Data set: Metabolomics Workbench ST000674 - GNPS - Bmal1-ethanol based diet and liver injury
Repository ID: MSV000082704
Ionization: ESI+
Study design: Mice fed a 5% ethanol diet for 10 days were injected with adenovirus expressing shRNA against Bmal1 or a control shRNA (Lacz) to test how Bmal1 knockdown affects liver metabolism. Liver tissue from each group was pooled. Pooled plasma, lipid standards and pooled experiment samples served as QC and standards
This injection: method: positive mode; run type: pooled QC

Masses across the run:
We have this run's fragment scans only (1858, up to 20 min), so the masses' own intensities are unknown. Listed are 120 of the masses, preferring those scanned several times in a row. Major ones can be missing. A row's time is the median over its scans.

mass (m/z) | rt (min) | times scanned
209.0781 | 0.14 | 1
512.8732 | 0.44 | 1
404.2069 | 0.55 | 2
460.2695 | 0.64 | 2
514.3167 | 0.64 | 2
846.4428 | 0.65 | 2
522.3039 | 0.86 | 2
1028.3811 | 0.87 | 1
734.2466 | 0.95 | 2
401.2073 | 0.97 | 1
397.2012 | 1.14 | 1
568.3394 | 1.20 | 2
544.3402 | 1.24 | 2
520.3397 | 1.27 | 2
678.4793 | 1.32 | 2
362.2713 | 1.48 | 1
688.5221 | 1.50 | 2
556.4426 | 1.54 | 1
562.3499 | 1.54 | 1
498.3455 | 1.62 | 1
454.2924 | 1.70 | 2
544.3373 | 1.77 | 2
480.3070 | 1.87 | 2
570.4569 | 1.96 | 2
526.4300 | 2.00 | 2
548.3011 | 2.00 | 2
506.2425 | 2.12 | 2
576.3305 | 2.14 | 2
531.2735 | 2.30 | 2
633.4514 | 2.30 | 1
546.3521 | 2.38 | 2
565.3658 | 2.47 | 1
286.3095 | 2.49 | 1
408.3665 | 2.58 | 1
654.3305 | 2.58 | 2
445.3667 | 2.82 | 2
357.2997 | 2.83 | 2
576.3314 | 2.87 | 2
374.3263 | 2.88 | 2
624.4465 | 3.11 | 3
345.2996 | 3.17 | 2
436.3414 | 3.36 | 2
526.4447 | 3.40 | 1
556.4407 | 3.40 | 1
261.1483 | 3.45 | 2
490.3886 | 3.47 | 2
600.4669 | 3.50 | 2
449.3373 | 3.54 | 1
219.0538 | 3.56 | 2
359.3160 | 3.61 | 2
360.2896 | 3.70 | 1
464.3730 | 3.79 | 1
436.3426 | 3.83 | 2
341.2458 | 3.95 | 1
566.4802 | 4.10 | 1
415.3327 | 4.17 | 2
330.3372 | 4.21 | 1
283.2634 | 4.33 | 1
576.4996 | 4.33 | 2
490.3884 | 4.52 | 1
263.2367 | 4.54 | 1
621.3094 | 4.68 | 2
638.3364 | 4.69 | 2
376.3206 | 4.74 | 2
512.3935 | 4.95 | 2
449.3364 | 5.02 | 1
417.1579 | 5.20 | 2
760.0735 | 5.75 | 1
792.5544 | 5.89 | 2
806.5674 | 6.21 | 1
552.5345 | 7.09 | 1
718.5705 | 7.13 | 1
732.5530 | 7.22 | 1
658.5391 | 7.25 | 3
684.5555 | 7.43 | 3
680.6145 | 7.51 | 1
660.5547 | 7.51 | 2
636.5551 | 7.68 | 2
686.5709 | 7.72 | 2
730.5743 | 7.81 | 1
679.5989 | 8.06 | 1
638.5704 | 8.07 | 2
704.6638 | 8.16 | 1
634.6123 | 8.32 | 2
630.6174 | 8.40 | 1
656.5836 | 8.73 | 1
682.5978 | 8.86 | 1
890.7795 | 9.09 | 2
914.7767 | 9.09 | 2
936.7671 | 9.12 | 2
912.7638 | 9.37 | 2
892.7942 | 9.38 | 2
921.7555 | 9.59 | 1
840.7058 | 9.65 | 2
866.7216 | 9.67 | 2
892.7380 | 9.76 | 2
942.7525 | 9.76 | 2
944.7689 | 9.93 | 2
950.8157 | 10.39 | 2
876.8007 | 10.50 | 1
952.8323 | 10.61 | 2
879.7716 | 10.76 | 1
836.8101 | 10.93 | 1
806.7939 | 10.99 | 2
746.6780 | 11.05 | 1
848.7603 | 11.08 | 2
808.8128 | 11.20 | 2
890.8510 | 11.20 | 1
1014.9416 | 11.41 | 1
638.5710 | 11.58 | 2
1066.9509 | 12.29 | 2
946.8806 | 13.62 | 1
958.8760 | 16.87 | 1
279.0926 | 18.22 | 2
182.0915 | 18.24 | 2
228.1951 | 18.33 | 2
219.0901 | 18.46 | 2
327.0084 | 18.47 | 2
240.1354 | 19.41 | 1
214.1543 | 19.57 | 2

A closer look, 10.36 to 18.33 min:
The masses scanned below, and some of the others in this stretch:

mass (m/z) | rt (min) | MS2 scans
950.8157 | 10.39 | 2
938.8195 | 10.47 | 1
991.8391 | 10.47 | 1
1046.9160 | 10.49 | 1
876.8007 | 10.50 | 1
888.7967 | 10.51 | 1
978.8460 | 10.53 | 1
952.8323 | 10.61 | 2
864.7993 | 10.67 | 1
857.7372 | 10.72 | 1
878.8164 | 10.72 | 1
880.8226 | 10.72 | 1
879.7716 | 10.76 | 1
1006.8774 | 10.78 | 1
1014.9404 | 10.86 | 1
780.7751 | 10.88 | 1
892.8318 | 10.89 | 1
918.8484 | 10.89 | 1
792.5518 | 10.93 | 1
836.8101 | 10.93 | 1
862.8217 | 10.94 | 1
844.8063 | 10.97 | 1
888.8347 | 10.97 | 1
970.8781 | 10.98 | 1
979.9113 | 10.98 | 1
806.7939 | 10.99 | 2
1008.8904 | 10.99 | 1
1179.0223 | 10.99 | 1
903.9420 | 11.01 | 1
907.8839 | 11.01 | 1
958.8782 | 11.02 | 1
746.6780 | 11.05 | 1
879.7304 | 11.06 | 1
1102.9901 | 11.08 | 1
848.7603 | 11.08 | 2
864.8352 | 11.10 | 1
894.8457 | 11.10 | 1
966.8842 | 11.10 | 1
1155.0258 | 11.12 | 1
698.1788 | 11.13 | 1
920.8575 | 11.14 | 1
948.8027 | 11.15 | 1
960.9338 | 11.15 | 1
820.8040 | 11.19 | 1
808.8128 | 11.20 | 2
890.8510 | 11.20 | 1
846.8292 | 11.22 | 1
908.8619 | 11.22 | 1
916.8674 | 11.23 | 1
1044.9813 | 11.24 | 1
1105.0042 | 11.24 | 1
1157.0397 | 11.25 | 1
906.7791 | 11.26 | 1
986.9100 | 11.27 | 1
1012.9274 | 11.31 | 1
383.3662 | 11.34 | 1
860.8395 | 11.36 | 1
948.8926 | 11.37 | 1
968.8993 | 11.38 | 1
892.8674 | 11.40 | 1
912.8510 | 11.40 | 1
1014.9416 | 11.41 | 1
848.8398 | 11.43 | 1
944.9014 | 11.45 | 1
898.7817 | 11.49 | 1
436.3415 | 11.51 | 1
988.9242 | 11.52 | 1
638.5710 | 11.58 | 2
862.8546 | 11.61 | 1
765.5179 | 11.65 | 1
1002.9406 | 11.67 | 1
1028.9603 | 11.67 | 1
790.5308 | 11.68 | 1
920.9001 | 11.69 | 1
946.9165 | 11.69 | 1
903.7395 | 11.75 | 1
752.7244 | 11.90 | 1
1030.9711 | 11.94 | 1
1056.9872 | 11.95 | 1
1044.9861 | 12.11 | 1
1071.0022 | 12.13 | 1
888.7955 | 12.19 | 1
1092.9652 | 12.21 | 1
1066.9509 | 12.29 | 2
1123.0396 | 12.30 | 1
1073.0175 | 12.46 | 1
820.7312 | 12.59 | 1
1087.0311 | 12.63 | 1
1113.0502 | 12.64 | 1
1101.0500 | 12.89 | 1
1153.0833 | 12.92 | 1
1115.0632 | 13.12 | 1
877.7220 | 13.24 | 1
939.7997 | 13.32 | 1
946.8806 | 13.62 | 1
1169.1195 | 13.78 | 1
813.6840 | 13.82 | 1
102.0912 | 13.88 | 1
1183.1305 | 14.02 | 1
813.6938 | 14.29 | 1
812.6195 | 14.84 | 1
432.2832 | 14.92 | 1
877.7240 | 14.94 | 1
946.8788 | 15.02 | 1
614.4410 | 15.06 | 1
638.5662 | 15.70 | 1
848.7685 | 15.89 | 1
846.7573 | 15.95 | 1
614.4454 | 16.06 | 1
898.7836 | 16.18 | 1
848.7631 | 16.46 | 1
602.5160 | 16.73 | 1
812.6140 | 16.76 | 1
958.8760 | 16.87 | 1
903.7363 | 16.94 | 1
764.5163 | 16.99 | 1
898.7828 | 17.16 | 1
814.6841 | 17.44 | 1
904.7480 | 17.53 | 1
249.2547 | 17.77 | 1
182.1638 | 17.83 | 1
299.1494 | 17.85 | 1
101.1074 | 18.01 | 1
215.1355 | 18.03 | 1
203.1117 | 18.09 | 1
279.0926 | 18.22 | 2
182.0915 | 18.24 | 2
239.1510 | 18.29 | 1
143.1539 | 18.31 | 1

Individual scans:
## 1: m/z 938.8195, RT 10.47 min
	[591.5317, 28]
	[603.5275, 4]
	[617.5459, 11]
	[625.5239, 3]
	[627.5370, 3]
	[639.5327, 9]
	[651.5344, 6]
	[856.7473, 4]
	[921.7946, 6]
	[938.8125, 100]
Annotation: Level 3: TG 57:6 | C60H104O6 | [M+NH4]+.
Assigned peaks: 627.5370 = C41H71O4+ | 651.5344 = C43H71O4+ | 921.7946 = C60H105O6+ loss of NH3 | 938.8125 = C60H108NO6+ precursor

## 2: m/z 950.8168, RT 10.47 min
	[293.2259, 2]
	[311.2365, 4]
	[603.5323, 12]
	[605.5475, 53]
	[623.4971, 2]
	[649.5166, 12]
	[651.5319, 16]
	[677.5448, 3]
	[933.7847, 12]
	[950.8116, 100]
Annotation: The ion is best explained as C61H108NO6+.
Assigned peaks: 311.2365 = C22H31O+ | 950.8116 = C61H108NO6+ precursor

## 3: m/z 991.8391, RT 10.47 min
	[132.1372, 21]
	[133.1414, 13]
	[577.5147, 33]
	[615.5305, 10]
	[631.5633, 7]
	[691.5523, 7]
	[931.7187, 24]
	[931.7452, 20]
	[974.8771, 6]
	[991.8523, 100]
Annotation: Ion formula probably C63H111N2O6+. Another ion of the same compound would help confirm this.

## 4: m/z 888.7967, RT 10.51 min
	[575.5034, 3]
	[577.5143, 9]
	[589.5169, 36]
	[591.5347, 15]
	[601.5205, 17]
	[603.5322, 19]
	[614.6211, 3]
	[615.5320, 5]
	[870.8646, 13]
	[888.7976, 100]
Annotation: [M+NH4]+ of TG 53:3, C56H102O6 (rule-based lipid annotation).
Assigned peaks: 575.5034 = C37H67O4+ | 591.5347 = C38H71O4+ | 601.5205 = C39H69O4+ | 888.7976 = C56H106NO6+ precursor

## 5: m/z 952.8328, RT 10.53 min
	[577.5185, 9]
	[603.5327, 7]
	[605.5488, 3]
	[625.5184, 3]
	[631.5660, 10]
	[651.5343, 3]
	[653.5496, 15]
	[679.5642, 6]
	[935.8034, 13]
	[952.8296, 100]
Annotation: [M+NH4]+ of TG 58:6, C61H106O6 (rule-based lipid annotation).
Assigned peaks: 577.5185 = C37H69O4+ | 605.5488 = C39H73O4+ | 625.5184 = C41H69O4+ | 631.5660 = C41H75O4+ | 651.5343 = C43H71O4+ | 653.5496 = C43H73O4+ | 679.5642 = C45H75O4+ | 935.8034 = C61H107O6+ loss of NH3 | 952.8296 = C61H110NO6+ precursor

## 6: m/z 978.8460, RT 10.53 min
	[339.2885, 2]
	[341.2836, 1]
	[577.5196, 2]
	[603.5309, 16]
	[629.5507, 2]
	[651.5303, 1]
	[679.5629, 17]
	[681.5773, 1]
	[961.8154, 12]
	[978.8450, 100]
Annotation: Composition C63H112NO6+; not identified further. This scan alone may not settle the call.

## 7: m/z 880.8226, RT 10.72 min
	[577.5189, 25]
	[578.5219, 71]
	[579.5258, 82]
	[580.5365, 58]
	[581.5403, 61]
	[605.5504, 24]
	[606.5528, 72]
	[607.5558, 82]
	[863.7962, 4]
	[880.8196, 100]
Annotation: Composition C55H108NO6+; not identified further. The selected precursor is its M+2 isotope peak. (p = 0.98)

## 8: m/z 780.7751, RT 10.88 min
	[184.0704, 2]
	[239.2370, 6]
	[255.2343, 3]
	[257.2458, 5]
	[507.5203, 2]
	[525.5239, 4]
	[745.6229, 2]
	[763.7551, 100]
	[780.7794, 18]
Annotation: C50H102NO4+; most likely C50H98O4 as [M+NH4]+. No structure assigned. (p = 0.92). Likely class: Fatty Acyls.
Assigned peaks: 239.2370 = C16H31O+ | 525.5239 = C34H69O3+ | 763.7551 = C50H99O4+ loss of NH3 | 780.7794 = C50H102NO4+ precursor
Possible structures for C50H98O4 [M+NH4]+ (probability): 0.19 18-hexadecanoyloxyoctadecyl hexadecanoate, CCCCCCCCCCCCCCCC(=O)OCCCCCCCCCCCCCCCCCCOC(=O)CCCCCCCCCCCCCCC | 0.05 CCCCCCCCCCCCCCCC(=O)OCCCCCCCCCCCCCCCCCCCCCCCCCCCCCCCCCC(=O)O (in silico) | 0.03 CCCCCCCCCCCCCCCCOC(=O)CCCCCCCCCCC(CCCCCC)OC(=O)CCCCCCCCCCCCCCC (in silico) | 0.73 not listed

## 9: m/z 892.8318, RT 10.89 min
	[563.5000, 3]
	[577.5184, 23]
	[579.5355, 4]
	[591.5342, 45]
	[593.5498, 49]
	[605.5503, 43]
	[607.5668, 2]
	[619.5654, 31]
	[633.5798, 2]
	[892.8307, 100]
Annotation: [M+NH4]+ of TG 53:1, C56H106O6 (rule-based lipid annotation).
Assigned peaks: 577.5184 = C37H69O4+ | 579.5355 = C37H71O4+ | 591.5342 = C38H71O4+ | 593.5498 = C38H73O4+ | 605.5503 = C39H73O4+ | 619.5654 = C40H75O4+ | 633.5798 = C41H77O4+ | 892.8307 = C56H110NO6+ precursor

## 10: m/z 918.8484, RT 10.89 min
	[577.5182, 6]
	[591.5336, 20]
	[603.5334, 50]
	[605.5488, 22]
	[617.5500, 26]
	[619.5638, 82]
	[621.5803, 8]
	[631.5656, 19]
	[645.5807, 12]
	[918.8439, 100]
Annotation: [M+NH4]+ of TG 55:2, C58H108O6 (rule-based lipid annotation).
Assigned peaks: 577.5182 = C37H69O4+ | 591.5336 = C38H71O4+ | 603.5334 = C39H71O4+ | 605.5488 = C39H73O4+ | 617.5500 = C40H73O4+ | 621.5803 = C40H77O4+ | 631.5656 = C41H75O4+ | 645.5807 = C42H77O4+ | 918.8439 = C58H112NO6+ precursor

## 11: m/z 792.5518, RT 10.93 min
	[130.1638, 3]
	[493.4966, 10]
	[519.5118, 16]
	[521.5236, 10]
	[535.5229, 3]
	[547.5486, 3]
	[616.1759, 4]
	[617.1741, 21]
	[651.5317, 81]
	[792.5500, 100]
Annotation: PE 40:6, C45H78NO8P, [M+H]+; phosphatidylethanolamine by its class-specific fragments.
Assigned peaks: 493.4966 = C33H65O2+ | 535.5229 = C39H67+ | 792.5500 = C45H79NO8P+ precursor

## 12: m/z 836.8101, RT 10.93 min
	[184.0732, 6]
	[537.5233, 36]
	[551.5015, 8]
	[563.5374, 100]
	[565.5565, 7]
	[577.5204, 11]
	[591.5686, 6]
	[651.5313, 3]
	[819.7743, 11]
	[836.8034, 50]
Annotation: [M+NH4]+ of TG O-50:1, C53H102O5; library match, given at the level the spectrum supports. Class: ether triacylglycerol.
Assigned peaks: 537.5233 = C35H69O3+ | 565.5565 = C37H73O3+ | 836.8034 = C53H106NO5+ precursor

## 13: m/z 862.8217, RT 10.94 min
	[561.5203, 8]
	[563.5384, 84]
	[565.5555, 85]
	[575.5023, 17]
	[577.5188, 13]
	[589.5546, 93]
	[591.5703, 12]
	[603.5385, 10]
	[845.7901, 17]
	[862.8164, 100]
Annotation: C55H104O5, [M+NH4]+: TG O-52:2 or an isomer (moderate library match). Belongs to ether triacylglycerol.
Assigned peaks: 563.5384 = C37H71O3+ | 565.5555 = C37H73O3+ | 589.5546 = C39H73O3+ | 862.8164 = C55H108NO5+ precursor

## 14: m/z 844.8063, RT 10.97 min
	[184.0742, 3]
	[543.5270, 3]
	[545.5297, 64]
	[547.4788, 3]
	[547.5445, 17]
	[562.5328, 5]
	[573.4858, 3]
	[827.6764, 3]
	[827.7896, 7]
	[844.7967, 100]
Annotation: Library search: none. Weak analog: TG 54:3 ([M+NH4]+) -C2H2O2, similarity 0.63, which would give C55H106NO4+. No formula scored well.

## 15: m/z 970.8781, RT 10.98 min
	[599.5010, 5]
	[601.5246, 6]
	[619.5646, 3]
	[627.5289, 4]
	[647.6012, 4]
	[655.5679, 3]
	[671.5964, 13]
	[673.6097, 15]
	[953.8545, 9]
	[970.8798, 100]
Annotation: [M+NH4]+ of TG 59:4, C62H112O6 (rule-based lipid annotation).
Assigned peaks: 619.5646 = C40H75O4+ | 647.6012 = C42H79O4+ | 655.5679 = C43H75O4+ | 671.5964 = C44H79O4+ | 953.8545 = C62H113O6+ loss of NH3 | 970.8798 = C62H116NO6+ precursor

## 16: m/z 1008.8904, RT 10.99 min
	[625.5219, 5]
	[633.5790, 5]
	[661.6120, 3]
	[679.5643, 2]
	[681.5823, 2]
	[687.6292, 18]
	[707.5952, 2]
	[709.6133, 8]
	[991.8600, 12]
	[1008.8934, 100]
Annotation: Ion formula probably C65H118NO6+. (p = 0.86). Likely class: Glycerolipids.
Assigned peaks: 625.5219 = C41H69O4+ | 661.6120 = C43H81O4+ | 679.5643 = C45H75O4+ | 681.5823 = C45H77O4+ | 687.6292 = C45H83O4+ | 707.5952 = C47H79O4+ | 709.6133 = C47H81O4+ | 1008.8934 = C65H118NO6+ precursor

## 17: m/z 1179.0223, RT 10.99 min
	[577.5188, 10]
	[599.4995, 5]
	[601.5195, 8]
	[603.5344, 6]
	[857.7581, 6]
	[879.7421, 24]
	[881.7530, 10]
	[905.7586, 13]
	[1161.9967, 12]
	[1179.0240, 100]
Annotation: Ion formula probably C75H136NO8+. (p = 0.66).
Assigned peaks: 857.7581 = C55H101O6+ | 879.7421 = C57H99O6+ | 881.7530 = C56H99NO6+• | 905.7586 = C59H101O6+ | 1161.9967 = C75H133O8+ loss of NH3 | 1179.0240 = C75H136NO8+ precursor

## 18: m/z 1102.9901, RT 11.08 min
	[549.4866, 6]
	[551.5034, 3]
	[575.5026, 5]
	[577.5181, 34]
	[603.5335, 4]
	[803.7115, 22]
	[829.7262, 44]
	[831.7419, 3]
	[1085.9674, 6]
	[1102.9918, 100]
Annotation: Ion formula probably C69H132NO8+. (p = 0.67).
Assigned peaks: 803.7115 = C51H95O6+ | 829.7262 = C53H97O6+ | 831.7419 = C53H99O6+ | 1085.9674 = C69H129O8+ loss of NH3 | 1102.9918 = C69H132NO8+ precursor

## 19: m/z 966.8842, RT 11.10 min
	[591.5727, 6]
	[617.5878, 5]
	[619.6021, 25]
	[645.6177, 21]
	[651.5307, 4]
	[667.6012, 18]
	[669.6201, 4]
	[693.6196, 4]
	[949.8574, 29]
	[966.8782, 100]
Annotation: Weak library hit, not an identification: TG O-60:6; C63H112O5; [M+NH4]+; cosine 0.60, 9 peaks. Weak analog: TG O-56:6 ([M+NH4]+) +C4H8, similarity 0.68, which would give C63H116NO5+. No formula scored well.

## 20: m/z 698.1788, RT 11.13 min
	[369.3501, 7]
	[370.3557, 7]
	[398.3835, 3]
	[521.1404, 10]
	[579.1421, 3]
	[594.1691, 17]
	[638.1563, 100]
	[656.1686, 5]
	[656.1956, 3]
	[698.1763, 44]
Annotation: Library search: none. Tentative formulas, best first: C26H36NO21+ 0.15.

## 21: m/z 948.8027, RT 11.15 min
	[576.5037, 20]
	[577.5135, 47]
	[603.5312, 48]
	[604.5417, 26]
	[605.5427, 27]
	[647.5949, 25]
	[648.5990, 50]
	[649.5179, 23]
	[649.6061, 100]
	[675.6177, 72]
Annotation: Composition C61H106NO6+; not identified further. This scan alone may not settle the call.

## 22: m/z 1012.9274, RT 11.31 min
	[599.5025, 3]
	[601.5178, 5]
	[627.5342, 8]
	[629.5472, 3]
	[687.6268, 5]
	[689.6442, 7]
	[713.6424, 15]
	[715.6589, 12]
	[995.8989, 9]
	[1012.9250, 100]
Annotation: [M+NH4]+ of TG 62:4, C65H118O6 (rule-based lipid annotation).
Assigned peaks: 599.5025 = C39H67O4+ | 601.5178 = C39H69O4+ | 627.5342 = C41H71O4+ | 687.6268 = C45H83O4+ | 689.6442 = C45H85O4+ | 713.6424 = C47H85O4+ | 715.6589 = C47H87O4+ | 995.8989 = C65H119O6+ loss of NH3 | 1012.9250 = C65H122NO6+ precursor

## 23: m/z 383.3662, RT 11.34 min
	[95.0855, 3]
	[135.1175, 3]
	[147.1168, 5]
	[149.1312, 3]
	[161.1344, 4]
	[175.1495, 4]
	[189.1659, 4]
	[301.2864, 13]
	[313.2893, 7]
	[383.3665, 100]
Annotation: Ion formula probably C28H47+. This spectrum alone may not be enough to confirm it.

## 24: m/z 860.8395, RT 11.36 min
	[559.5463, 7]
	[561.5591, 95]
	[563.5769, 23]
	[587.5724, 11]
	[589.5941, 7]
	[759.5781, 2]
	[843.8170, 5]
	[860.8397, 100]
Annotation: Ion formula probably C56H110NO4+. (p = 0.52).
Assigned peaks: 559.5463 = C38H71O2+ | 561.5591 = C38H73O2+ | 563.5769 = C38H75O2+ | 589.5941 = C40H77O2+ | 843.8170 = C56H107O4+ loss of NH3 | 860.8397 = C56H110NO4+ precursor

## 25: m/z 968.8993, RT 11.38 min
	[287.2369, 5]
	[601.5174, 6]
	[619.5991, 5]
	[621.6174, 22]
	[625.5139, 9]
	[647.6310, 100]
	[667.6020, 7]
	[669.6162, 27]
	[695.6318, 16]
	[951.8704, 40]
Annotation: Ion formula probably C63H118NO5+. Another ion of the same compound would help confirm this.

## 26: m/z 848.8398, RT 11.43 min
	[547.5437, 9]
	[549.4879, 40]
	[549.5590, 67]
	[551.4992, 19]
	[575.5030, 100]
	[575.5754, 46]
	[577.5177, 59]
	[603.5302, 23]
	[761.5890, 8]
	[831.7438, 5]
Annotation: Ion formula probably C55H110NO4+. Another ion of the same compound would help confirm this.

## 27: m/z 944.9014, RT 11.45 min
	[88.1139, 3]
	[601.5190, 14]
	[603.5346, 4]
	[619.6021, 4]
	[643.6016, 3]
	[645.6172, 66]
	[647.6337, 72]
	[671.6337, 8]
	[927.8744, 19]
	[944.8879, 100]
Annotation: Ion formula probably C61H118NO5+.
Assigned peaks: 603.5346 = C39H71O4+ | 619.6021 = C41H79O3+ | 643.6016 = C43H79O3+ | 645.6172 = C43H81O3+ | 647.6337 = C43H83O3+ | 671.6337 = C45H83O3+ | 927.8744 = C61H115O5+ loss of NH3

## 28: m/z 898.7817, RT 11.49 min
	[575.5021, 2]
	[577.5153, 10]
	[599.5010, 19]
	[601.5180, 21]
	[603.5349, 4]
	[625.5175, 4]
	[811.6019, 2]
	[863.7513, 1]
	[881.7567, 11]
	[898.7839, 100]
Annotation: Lipid: TG 54:5 (C57H100O6, [M+NH4]+).
Assigned peaks: 575.5021 = C37H67O4+ | 601.5180 = C39H69O4+ | 603.5349 = C39H71O4+ | 625.5175 = C41H69O4+ | 863.7513 = C57H99O5+ loss of H2O + NH3 | 881.7567 = C57H101O6+ loss of NH3 | 898.7839 = C57H104NO6+ precursor

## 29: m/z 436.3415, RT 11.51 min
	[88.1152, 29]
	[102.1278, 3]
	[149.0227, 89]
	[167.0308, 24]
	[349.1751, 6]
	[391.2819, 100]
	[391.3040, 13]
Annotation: Ion formula probably C26H46NO4+. This spectrum alone may not be enough to confirm it.

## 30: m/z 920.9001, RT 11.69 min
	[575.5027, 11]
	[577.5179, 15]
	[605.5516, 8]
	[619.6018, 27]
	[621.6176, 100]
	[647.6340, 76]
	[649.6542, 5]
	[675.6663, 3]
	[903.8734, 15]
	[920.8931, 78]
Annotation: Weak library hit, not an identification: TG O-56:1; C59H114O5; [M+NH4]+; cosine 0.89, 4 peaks. No formula scored well.

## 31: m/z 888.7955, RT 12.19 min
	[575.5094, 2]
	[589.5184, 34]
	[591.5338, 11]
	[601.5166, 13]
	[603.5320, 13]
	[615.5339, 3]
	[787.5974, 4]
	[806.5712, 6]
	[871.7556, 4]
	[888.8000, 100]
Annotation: [M+NH4]+ of TG 53:3, C56H102O6 (rule-based lipid annotation).
Assigned peaks: 589.5184 = C38H69O4+ | 591.5338 = C38H71O4+ | 615.5339 = C40H71O4+ | 888.8000 = C56H106NO6+ precursor

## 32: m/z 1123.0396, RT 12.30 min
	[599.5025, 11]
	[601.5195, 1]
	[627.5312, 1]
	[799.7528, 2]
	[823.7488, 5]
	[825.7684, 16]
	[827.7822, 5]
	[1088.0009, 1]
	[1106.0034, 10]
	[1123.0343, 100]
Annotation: Ion formula probably C73H136NO6+.

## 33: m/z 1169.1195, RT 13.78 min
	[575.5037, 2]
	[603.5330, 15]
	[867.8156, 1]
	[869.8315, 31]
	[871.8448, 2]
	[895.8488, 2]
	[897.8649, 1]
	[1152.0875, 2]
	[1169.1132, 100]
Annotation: C76H146NO6+; most likely C76H142O6 as [M+NH4]+. No structure assigned. (p = 0.84). Likely class: Glycerolipids.
Assigned peaks: 869.8315 = C58H109O4+ | 895.8488 = C60H111O4+ | 1152.0875 = C76H143O6+ loss of NH3 | 1169.1132 = C76H146NO6+ precursor

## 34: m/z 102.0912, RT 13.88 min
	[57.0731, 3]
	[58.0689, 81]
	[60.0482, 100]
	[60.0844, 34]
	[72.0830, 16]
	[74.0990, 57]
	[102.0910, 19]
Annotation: Ion formula probably C5H12NO+.

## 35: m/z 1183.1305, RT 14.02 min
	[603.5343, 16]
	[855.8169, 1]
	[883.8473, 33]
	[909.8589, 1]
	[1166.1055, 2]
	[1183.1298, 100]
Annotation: Ion formula probably C77H148NO6+.
Assigned peaks: 883.8473 = C59H111O4+ | 1166.1055 = C77H145O6+ loss of NH3 | 1183.1298 = C77H148NO6+ precursor

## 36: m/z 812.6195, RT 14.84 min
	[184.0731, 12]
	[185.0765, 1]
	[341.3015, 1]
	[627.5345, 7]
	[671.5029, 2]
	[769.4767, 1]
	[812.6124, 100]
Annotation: Lipid: PC 38:3 (C46H86NO8P, [M+H]+).
Assigned peaks: 184.0731 = C5H15NO4P+ | 627.5345 = C41H71O4+ | 671.5029 = C38H72O7P+ | 812.6124 = C46H87NO8P+ precursor

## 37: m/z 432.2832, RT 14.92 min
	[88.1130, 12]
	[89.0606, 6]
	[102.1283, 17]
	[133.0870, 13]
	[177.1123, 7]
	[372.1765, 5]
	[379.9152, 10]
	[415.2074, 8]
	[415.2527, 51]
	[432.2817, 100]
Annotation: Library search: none. No formula scored well. Low-mass fragments fit 133.0870 C6H13O3+, 102.1283 C6H16N+, 89.0606 C4H9O2+, 88.1130 C5H14N+.

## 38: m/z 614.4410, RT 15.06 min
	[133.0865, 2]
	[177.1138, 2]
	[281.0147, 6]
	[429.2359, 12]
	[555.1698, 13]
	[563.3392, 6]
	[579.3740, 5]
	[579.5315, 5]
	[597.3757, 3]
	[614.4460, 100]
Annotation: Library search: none. No formula scored well. Low-mass fragments fit 133.0865 C6H13O3+.

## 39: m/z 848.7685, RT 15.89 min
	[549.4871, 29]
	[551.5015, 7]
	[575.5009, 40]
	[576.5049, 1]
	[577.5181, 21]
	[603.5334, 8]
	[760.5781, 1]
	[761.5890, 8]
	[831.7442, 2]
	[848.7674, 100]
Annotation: Level 3: TG 50:2 | C53H98O6 | [M+NH4]+.
Assigned peaks: 549.4871 = C35H65O4+ | 577.5181 = C37H69O4+ | 603.5334 = C39H71O4+ | 831.7442 = C53H99O6+ loss of NH3 | 848.7674 = C53H102NO6+ precursor

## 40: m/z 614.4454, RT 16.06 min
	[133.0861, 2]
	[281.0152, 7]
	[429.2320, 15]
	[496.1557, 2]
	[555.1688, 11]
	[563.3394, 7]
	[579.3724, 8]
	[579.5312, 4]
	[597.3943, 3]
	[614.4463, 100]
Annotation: [M+NH4]+ of C30H60O11; a weak lead is CCCCCCCCCCCCOCCOCCOCCOCCOCCOCCOCCOCCOCC(=O)O or something close to it.

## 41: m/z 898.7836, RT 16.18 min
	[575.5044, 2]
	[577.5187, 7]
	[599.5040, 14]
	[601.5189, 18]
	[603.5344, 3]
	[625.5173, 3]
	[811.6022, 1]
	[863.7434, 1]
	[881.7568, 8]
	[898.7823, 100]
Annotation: [M+NH4]+ of TG 54:5, C57H100O6 (rule-based lipid annotation).
Assigned peaks: 575.5044 = C37H67O4+ | 577.5187 = C37H69O4+ | 599.5040 = C39H67O4+ | 601.5189 = C39H69O4+ | 603.5344 = C39H71O4+ | 625.5173 = C41H69O4+ | 881.7568 = C57H101O6+ loss of NH3 | 898.7823 = C57H104NO6+ precursor

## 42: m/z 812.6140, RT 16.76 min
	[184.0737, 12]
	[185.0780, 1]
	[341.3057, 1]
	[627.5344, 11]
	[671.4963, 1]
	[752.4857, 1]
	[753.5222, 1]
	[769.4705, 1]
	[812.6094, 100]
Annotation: Lipid: PC 38:3 (C46H86NO8P, [M+H]+).
Assigned peaks: 184.0737 = C5H15NO4P+ | 341.3057 = C21H41O3+ | 627.5344 = C41H71O4+ | 812.6094 = C46H87NO8P+ precursor

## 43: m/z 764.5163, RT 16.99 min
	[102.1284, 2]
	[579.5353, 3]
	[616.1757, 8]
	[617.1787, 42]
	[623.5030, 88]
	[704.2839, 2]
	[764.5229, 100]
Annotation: Ion formula probably C43H75NO8P+.

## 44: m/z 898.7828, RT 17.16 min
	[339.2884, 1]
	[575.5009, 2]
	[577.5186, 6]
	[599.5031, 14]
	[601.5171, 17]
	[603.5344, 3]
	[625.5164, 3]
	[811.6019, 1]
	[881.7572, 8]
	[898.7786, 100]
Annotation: Level 3: TG 54:5 | C57H100O6 | [M+NH4]+. Sum composition; the individual chains are not resolved.
Assigned peaks: 339.2884 = C21H39O3+ | 577.5186 = C37H69O4+ | 599.5031 = C39H67O4+ | 603.5344 = C39H71O4+ | 881.7572 = C57H101O6+ loss of NH3 | 898.7786 = C57H104NO6+ precursor

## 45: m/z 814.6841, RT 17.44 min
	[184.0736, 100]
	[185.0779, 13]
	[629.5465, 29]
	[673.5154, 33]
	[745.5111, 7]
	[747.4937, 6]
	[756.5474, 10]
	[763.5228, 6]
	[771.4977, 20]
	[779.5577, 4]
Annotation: Tentatively the lipid SM 42:2;O2 (C47H93N2O6P, [M+H]+). The selected precursor is its M+1 isotope peak. (p = 0.70)

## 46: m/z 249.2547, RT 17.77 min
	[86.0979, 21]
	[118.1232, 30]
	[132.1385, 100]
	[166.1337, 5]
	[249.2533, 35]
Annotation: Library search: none. No formula scored well. Low-mass fragments fit 132.1385 C7H18NO+, 118.1232 C6H16NO+.

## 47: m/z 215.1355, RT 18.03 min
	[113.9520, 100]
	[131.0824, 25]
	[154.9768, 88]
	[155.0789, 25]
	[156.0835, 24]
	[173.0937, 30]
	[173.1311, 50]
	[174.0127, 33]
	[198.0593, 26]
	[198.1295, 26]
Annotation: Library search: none. No formula scored well.

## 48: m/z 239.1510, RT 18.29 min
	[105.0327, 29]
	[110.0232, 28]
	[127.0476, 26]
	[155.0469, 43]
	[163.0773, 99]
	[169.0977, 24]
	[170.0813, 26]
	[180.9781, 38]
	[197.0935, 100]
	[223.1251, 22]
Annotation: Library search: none. No formula scored well. Low-mass fragments fit 169.0977 C8H13N2O2+, 110.0232 C5H4NO2+.

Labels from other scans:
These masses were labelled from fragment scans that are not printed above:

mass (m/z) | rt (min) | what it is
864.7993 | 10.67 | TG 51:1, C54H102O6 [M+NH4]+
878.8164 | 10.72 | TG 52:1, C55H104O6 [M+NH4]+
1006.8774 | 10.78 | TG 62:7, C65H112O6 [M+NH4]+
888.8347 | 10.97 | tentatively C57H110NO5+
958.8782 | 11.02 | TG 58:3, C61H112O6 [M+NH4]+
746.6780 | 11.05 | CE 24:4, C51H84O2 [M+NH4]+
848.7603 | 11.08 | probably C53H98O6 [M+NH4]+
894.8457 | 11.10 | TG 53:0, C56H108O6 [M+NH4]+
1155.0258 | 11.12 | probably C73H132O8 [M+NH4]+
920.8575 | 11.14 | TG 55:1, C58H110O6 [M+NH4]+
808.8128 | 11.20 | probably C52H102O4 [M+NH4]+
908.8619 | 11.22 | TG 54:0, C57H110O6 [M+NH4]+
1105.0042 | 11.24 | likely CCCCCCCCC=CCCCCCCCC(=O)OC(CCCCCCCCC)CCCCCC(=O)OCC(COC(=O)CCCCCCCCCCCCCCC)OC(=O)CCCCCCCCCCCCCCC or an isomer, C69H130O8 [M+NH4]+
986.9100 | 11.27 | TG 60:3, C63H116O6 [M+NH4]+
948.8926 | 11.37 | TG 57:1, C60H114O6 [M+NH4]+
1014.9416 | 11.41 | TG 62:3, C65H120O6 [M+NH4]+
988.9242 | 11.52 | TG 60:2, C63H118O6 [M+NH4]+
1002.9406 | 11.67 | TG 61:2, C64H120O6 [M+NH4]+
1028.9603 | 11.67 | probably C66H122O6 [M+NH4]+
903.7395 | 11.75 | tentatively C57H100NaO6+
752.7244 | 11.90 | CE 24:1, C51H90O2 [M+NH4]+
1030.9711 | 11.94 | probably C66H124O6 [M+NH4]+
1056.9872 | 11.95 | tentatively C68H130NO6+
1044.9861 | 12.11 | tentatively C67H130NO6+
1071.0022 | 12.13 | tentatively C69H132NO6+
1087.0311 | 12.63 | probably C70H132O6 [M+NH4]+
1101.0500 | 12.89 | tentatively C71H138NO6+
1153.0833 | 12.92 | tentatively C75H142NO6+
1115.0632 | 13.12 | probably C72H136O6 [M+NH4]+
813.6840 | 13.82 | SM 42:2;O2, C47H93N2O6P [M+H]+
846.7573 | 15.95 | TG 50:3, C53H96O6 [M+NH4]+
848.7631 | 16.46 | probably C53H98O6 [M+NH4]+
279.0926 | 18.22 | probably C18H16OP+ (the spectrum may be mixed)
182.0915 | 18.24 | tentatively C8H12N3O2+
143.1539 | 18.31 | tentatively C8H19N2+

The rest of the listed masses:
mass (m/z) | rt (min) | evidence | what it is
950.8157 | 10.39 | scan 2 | C61H108NO6+
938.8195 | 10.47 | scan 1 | TG 57:6, C60H104O6 [M+NH4]+
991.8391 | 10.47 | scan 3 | tentatively C63H111N2O6+
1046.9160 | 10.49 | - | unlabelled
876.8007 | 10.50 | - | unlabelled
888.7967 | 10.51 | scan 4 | TG 53:3, C56H102O6 [M+NH4]+
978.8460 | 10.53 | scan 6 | probably C63H112NO6+
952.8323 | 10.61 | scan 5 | TG 58:6, C61H106O6 [M+NH4]+
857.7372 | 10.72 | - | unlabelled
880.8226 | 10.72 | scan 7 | perhaps an isotope peak of C55H108NO6+
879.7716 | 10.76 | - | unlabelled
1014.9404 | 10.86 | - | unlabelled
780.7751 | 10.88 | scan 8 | probably C50H98O4 [M+NH4]+
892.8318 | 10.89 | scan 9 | TG 53:1, C56H106O6 [M+NH4]+
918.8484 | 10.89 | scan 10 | TG 55:2, C58H108O6 [M+NH4]+
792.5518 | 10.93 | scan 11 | PE 40:6, C45H78NO8P [M+H]+
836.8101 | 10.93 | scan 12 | putatively TG O-50:1, C53H102O5 [M+NH4]+
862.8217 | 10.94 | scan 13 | tentatively TG O-52:2 or an isomer, C55H104O5 [M+NH4]+
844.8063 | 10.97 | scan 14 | unlabelled
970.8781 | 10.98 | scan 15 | TG 59:4, C62H112O6 [M+NH4]+
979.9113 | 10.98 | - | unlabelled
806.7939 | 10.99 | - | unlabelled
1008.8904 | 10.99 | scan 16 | tentatively C65H118NO6+
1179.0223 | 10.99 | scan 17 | tentatively C75H136NO8+
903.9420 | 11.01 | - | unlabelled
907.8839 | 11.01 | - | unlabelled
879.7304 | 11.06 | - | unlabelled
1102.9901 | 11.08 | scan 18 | tentatively C69H132NO8+
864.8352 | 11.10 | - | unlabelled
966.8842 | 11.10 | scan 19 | unlabelled
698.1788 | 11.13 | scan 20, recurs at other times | unlabelled (perhaps background, or a peak's tail)
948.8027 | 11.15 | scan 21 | probably C61H106NO6+
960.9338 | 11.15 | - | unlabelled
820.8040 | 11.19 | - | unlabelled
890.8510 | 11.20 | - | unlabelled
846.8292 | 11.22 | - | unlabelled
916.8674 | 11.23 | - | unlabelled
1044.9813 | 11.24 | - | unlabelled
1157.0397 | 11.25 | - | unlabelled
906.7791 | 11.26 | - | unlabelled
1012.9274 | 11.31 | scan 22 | TG 62:4, C65H118O6 [M+NH4]+
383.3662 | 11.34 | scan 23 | tentatively C28H47+
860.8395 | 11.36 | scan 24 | tentatively C56H110NO4+
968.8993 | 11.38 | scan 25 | tentatively C63H118NO5+
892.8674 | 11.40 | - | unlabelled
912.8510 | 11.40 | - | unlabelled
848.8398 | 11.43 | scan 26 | tentatively C55H110NO4+
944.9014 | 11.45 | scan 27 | tentatively C61H118NO5+
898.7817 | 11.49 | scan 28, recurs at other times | TG 54:5, C57H100O6 [M+NH4]+ (perhaps background, or a peak's tail)
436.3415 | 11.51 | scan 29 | tentatively C26H46NO4+
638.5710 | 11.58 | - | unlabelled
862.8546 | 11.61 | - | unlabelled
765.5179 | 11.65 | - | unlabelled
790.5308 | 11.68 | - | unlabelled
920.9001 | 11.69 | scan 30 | unlabelled
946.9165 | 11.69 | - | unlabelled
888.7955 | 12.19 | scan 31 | TG 53:3, C56H102O6 [M+NH4]+
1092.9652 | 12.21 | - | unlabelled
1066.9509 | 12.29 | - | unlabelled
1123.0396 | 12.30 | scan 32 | tentatively C73H136NO6+
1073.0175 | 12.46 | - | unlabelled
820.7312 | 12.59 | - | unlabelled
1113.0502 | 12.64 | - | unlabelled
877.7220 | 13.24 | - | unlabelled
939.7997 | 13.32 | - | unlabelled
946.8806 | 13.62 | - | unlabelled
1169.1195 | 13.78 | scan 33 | probably C76H142O6 [M+NH4]+
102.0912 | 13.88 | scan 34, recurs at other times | tentatively C5H12NO+ (perhaps background, or a peak's tail)
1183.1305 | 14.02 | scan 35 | tentatively C77H148NO6+
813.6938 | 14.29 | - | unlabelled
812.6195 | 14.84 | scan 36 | PC 38:3, C46H86NO8P [M+H]+
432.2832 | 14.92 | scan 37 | unlabelled
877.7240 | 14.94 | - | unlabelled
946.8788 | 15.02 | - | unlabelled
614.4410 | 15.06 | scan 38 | unlabelled
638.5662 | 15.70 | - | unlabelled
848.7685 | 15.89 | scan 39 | TG 50:2, C53H98O6 [M+NH4]+
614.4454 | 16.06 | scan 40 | tentatively CCCCCCCCCCCCOCCOCCOCCOCCOCCOCCOCCOCCOCC(=O)O or an isomer, C30H60O11 [M+NH4]+, usually a lab contaminant
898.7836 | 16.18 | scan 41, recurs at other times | TG 54:5, C57H100O6 [M+NH4]+ (perhaps background, or a peak's tail)
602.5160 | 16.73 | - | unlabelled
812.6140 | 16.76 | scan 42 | PC 38:3, C46H86NO8P [M+H]+
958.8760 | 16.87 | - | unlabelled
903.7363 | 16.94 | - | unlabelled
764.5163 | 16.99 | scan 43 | tentatively C43H75NO8P+
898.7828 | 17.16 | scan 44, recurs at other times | TG 54:5, C57H100O6 [M+NH4]+ (perhaps background, or a peak's tail)
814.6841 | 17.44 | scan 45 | perhaps an isotope peak of C47H94N2O6P+
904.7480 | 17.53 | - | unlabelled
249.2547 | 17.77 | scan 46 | unlabelled
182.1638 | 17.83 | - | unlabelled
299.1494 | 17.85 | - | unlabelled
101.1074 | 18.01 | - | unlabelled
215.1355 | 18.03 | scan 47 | unlabelled
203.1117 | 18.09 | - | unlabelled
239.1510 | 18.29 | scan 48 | unlabelled